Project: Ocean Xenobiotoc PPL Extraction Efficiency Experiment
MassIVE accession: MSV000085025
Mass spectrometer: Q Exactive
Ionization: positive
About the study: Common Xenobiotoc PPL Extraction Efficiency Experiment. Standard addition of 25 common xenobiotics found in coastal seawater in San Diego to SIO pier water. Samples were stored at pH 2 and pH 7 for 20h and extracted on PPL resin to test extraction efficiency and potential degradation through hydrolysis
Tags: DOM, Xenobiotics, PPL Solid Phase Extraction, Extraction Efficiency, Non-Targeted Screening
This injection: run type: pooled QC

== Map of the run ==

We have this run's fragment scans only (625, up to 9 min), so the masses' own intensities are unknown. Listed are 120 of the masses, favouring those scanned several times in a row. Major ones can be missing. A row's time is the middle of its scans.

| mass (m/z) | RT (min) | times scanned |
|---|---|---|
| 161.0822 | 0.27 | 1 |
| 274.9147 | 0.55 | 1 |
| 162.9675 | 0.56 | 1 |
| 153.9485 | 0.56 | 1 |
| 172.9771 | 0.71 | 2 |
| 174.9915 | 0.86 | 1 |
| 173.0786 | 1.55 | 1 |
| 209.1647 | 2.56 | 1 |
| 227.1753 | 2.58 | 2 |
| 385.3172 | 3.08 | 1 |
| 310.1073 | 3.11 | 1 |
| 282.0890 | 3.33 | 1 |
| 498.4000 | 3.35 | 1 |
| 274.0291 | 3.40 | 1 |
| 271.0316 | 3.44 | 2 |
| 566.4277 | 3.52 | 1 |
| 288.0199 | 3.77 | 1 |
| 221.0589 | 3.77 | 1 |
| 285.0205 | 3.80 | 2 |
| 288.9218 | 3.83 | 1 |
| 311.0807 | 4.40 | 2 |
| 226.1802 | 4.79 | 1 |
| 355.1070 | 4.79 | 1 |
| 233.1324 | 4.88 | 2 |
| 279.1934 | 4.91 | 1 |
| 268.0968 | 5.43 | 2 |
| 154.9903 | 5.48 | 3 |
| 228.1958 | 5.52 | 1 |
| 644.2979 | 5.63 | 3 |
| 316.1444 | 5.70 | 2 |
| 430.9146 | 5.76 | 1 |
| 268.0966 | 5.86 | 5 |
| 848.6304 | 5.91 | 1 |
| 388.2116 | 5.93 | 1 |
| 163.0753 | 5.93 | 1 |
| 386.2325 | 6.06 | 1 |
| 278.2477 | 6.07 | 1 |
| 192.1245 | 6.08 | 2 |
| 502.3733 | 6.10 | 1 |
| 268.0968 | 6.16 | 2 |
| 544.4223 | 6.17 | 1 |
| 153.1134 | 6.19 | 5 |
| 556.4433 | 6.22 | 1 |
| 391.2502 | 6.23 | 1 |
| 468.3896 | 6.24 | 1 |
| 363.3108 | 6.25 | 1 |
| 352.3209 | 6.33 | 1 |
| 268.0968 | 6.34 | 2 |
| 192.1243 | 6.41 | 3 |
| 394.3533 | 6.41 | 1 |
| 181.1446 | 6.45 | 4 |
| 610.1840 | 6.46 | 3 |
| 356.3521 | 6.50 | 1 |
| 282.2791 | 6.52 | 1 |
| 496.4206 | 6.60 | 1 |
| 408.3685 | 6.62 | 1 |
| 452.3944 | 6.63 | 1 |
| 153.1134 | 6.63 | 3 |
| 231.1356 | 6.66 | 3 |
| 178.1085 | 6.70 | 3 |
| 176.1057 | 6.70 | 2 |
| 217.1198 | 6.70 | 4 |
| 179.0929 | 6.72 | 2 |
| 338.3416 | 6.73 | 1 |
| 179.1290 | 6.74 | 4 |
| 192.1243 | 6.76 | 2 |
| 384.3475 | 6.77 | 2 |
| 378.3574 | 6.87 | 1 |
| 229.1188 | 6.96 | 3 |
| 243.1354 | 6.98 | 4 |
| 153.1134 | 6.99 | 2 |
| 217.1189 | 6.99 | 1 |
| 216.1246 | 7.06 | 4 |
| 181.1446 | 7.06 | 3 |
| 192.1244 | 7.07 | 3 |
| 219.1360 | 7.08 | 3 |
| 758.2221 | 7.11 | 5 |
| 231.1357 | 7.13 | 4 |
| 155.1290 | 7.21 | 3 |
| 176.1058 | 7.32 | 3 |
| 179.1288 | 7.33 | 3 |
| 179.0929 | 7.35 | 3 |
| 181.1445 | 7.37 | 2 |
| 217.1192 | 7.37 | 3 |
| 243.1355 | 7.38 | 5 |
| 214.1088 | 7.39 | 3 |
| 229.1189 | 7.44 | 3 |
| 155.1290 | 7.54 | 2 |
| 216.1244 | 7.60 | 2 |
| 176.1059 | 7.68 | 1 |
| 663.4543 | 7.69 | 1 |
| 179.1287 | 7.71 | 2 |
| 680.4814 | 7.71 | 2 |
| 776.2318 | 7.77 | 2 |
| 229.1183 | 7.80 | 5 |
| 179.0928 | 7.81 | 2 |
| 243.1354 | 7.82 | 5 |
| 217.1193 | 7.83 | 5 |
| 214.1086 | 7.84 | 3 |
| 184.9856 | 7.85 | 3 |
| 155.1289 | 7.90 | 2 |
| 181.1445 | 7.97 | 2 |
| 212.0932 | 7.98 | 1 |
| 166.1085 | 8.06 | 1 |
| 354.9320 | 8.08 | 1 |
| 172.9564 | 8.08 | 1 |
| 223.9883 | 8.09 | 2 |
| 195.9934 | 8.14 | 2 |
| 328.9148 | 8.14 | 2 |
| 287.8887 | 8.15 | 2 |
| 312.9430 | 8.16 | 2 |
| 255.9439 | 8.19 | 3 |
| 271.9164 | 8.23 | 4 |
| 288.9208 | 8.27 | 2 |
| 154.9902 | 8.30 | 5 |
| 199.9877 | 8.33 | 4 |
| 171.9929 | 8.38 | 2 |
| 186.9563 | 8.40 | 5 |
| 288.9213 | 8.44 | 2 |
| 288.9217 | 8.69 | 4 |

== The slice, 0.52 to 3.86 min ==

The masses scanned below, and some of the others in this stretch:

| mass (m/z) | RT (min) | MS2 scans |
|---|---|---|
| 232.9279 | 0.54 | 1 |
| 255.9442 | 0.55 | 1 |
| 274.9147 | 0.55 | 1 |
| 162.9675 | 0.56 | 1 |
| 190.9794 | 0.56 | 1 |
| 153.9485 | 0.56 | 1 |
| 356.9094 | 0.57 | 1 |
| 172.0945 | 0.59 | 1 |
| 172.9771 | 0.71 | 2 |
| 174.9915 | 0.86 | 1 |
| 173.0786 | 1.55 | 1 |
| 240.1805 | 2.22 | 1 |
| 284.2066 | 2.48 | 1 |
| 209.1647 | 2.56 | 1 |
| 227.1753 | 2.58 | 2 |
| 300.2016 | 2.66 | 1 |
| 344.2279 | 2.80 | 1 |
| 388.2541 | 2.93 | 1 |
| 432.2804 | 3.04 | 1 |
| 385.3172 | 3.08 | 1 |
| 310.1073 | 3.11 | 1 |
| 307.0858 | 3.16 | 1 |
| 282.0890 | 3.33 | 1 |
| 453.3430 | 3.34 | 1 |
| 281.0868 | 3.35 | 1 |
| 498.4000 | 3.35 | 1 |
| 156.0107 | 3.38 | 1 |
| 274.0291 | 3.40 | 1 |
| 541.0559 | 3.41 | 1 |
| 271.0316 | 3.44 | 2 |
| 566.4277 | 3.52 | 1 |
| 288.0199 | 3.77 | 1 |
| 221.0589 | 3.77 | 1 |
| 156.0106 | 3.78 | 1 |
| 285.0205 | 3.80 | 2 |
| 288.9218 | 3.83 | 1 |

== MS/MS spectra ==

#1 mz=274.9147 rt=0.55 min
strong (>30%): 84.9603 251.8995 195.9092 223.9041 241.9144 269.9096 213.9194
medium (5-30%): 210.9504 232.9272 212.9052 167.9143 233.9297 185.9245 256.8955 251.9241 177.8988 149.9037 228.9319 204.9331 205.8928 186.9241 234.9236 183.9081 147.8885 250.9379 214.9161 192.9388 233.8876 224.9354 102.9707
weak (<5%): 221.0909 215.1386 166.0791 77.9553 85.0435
Likely inorganic or metal-containing ion. Estimated probability 0.80.

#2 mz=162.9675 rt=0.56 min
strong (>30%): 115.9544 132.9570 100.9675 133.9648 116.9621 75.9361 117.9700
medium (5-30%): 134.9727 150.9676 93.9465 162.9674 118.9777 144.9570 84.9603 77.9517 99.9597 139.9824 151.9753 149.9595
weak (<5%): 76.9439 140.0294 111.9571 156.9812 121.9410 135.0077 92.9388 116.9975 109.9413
Likely inorganic or metal-containing ion. Estimated probability 0.80.

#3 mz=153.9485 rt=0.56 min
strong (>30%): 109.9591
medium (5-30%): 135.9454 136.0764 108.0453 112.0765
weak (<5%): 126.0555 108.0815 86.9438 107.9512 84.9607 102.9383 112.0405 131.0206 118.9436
Likely inorganic or metal-containing ion. Estimated probability 0.80.

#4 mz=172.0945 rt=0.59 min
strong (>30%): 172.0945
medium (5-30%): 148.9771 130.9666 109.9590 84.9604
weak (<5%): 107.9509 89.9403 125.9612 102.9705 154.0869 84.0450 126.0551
Likely inorganic or metal-containing ion. Estimated probability 0.80.

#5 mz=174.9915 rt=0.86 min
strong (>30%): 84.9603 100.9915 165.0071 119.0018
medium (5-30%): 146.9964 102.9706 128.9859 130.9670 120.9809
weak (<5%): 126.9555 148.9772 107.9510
Probably not a sample metabolite as such: calcium adduct ion, CaC4H7O5+. Estimated probability 0.83.

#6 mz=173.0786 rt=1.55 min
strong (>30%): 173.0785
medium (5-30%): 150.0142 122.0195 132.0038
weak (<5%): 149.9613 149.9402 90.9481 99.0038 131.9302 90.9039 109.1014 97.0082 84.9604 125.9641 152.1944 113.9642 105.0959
Ion formula probably C6H14NaO4+. The call may need more than this one scan.

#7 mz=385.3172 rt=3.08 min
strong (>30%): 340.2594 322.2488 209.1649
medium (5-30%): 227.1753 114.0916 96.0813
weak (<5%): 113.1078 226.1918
Mass differences fit C2H7N to 340.2594. Tentative formulas, best first: C20H41N4O3+ 0.75. If right, neutral C20H40N4O3, [M+H]+. Assuming C20H41N4O3+: fragments: 340.2594 C18H34N3O3+, 322.2488 C18H32N3O2+, 227.1753 C12H23N2O2+, 209.1649 C12H21N2O+, 114.0916 C6H12NO+, 113.1078 C6H13N2+, 96.0813 C6H10N+.

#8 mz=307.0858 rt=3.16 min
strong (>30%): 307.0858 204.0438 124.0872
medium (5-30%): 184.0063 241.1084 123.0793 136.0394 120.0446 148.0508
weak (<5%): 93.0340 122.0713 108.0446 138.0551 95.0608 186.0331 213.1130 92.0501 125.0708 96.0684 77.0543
[M+H]+ of C13H14N4O3S, probably Cc1cc(C)nc(NS(=O)(=O)c2ccc(NC=O)cc2)n1. Estimated probability 0.73. Likely class: Benzene and substituted derivatives.
Peaks:
- 307.0858: C13H15N4O3S+ precursor
- 241.1084: C13H13N4O+ (loss of H2O2S)
- 204.0438: C6H10N3O3S+
- 186.0331: C6H8N3O2S+ (*S(=O)(=O)Nc1nc(C)cc(C)n1)
- 184.0063: C7H6NO3S+ (*S(=O)(=O)c1ccc(NC=O)cc1)
- 148.0508: C7H6N3O+
- 138.0551: C7H8NO2+
- 136.0394: C7H6NO2+
- 124.0872: C6H10N3+ (*Nc1nc(C)cc(C)n1)
- 123.0793: C6H9N3+•
- 122.0713: C6H8N3+ (*Nc1nc(C)cc(C)n1)
- 120.0446: C7H6NO+ (*c1ccc(NC=O)cc1)
- 108.0446: C6H6NO+
- 95.0608: C5H7N2+
- 93.0340: C6H5O+
Structure candidates for C13H14N4O3S [M+H]+, most likely first:
- Cc1cc(C)nc(NS(=O)(=O)c2ccc(NC=O)cc2)n1 0.73
- other 0.27

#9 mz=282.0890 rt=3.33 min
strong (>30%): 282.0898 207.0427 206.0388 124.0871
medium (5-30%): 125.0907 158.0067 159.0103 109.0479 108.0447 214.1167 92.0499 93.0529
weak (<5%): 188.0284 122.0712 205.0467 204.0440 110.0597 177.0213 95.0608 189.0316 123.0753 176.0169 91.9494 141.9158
Fragments with one fitting formula: 124.0871 C6H10N3+, 122.0712 C6H8N3+, 108.0447 C6H6NO+, 92.0499 C6H6N+.

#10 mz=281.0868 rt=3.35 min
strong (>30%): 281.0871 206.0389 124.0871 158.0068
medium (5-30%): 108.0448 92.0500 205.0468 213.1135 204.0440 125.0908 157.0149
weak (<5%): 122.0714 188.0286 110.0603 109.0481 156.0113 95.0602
Fragments with one fitting formula: 124.0871 C6H10N3+, 108.0448 C6H6NO+, 92.0500 C6H6N+.

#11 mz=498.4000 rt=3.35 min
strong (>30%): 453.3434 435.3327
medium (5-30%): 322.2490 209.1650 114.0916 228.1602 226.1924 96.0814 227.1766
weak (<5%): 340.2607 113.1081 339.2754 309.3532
Mass differences fit C2H7N to 453.3434. Fragments with one fitting formula: 114.0916 C6H12NO+, 96.0814 C6H10N+.

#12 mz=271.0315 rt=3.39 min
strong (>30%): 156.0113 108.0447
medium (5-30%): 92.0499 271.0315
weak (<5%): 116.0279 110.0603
Neutral formula C9H10N4O2S2 ([M+H]+); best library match sulfamethizole, SMILES Cc1nnc(NS(=O)(=O)c2ccc(N)cc2)s1.
Peaks:
- 271.0315: C9H11N4O2S2+ precursor
- 156.0113: C6H6NO2S+ (*S(=O)(=O)c1ccc(N)cc1)
- 116.0279: C3H6N3S+
- 110.0603: C6H8NO+
- 108.0447: C6H6NO+
- 92.0499: C6H6N+ (*c1ccc(N)cc1)

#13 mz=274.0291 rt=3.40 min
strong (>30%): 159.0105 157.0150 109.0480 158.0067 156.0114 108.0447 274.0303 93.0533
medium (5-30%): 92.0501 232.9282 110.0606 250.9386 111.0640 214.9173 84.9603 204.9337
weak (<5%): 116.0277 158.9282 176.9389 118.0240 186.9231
Fragments with one fitting formula: 108.0447 C6H6NO+, 92.0501 C6H6N+.

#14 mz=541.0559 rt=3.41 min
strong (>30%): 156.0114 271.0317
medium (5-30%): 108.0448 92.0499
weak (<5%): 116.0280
Appears at about the same time as scan 12, and together they fit one molecule, C9H10N4O2S2, as [M+H]+ there and [2M+H]+ here. Going by this scan only: The ion at 271.0317 would be the monomer if this is a proton-bound dimer. Fragments with one fitting formula: 108.0448 C6H6NO+, 92.0499 C6H6N+.

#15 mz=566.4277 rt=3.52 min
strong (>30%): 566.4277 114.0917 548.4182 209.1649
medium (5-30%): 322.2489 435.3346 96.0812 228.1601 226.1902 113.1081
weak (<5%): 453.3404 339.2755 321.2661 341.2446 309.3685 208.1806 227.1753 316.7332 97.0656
Tentatively O=C1CCCCCNC(=O)CCCCCNC(=O)CCCCCNC(=O)CCCCCNC(=O)CCCCCN1 (C30H55N5O5, [M+H]+). Estimated probability 0.58.
Peaks:
- 566.4277: C30H56N5O5+ precursor
- 548.4182: C30H54N5O4+ (loss of H2O)
- 435.3346: C24H43N4O3+
- 341.2446: C18H33N2O4+
- 339.2755: C18H35N4O2+
- 322.2489: C18H32N3O2+
- 321.2661: C18H33N4O+
- 228.1601: C12H22NO3+
- 227.1753: C12H23N2O2+
- 209.1649: C12H21N2O+
- 208.1806: C12H22N3+
- 114.0917: C6H12NO+
- 113.1081: C6H13N2+
- 97.0656: C6H9O+
- 96.0812: C6H10N+
Structure candidates for C30H55N5O5 [M+H]+, most likely first:
- O=C1CCCCCNC(=O)CCCCCNC(=O)CCCCCNC(=O)CCCCCNC(=O)CCCCCN1 0.58
- other 0.42

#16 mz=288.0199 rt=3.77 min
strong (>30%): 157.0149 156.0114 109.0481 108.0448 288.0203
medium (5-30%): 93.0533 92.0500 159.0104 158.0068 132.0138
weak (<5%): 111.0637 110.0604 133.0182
Ion formula C10H11ClN3O3S+; adduct and structure open. Estimated probability 0.94.
Peaks:
- 288.0203: C10H11ClN3O3S+ precursor
- 159.0104: C4H5N3O2S+•
- 156.0114: C6H6NO2S+
- 108.0448: C6H6NO+
- 92.0500: C6H6N+

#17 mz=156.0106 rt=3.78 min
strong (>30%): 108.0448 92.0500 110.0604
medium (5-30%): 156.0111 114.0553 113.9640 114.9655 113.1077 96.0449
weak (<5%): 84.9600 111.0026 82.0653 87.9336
Likely formula C6H5NO2S ([M+H]+, ion C6H6NO2S+). Estimated probability 0.84.
Peaks:
- 156.0111: C6H6NO2S+ precursor
- 113.9640: C3NO2S+ (loss of C3H6)
- 108.0448: C6H6NO+ (loss of OS)
- 96.0449: C5H6NO+ (loss of COS)
- 92.0500: C6H6N+ (loss of O2S)

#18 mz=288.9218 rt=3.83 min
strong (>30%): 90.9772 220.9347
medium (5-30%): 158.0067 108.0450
Likely inorganic or metal-containing ion. Estimated probability 0.65.

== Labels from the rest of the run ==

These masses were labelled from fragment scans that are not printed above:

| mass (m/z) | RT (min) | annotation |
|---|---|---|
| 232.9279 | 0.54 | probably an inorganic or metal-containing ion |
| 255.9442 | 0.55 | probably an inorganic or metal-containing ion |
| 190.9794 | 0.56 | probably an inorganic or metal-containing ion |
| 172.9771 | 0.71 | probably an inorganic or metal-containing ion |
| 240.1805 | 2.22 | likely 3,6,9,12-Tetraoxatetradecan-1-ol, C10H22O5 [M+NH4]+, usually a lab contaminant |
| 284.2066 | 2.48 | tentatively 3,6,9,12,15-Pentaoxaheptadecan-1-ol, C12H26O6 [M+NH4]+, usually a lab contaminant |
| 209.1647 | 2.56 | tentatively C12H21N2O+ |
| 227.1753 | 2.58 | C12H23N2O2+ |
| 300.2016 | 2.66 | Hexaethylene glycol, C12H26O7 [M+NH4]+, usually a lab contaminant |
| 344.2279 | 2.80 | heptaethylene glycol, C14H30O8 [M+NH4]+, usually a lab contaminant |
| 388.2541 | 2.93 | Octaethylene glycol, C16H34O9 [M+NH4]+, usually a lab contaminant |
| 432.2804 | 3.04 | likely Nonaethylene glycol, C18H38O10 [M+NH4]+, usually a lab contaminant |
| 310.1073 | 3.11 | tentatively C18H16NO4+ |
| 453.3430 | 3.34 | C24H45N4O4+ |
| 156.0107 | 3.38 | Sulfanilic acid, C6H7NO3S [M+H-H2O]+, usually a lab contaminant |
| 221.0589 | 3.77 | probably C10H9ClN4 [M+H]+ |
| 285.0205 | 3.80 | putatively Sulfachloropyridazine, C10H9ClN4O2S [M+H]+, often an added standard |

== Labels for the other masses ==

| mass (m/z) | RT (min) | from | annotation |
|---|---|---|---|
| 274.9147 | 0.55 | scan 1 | probably an inorganic or metal-containing ion |
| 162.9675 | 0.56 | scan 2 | probably an inorganic or metal-containing ion |
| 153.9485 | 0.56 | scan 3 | probably an inorganic or metal-containing ion |
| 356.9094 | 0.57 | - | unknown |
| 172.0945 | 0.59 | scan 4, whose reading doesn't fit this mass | unknown |
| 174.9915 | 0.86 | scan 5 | probably a calcium adduct ion |
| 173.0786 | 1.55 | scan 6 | tentatively C6H14NaO4+ |
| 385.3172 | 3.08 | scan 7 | unknown |
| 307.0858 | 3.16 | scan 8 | likely Cc1cc(C)nc(NS(=O)(=O)c2ccc(NC=O)cc2)n1, C13H14N4O3S [M+H]+ |
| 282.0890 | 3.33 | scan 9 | unknown |
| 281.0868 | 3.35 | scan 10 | unknown |
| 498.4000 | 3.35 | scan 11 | unknown |
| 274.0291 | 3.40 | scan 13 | unknown |
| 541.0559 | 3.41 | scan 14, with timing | probably [2M+H]+ of the molecule that gives 271.0316 (putatively sulfamethizole), often an added standard |
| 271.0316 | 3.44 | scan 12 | putatively sulfamethizole, C9H10N4O2S2 [M+H]+, often an added standard |
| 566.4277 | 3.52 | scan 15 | tentatively O=C1CCCCCNC(=O)CCCCCNC(=O)CCCCCNC(=O)CCCCCNC(=O)CCCCCN1, C30H55N5O5 [M+H]+, usually a lab contaminant |
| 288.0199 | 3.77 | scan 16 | C10H11ClN3O3S+ |
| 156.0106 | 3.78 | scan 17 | probably C6H5NO2S [M+H]+ |
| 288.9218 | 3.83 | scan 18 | probably an inorganic or metal-containing ion |

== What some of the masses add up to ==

- At 3.44 min, 2 masses probably come from one molecule, putatively sulfamethizole (C9H10N4O2S2), often an added standard: 271.0316 [M+H]+ and 541.0559 [2M+H]+.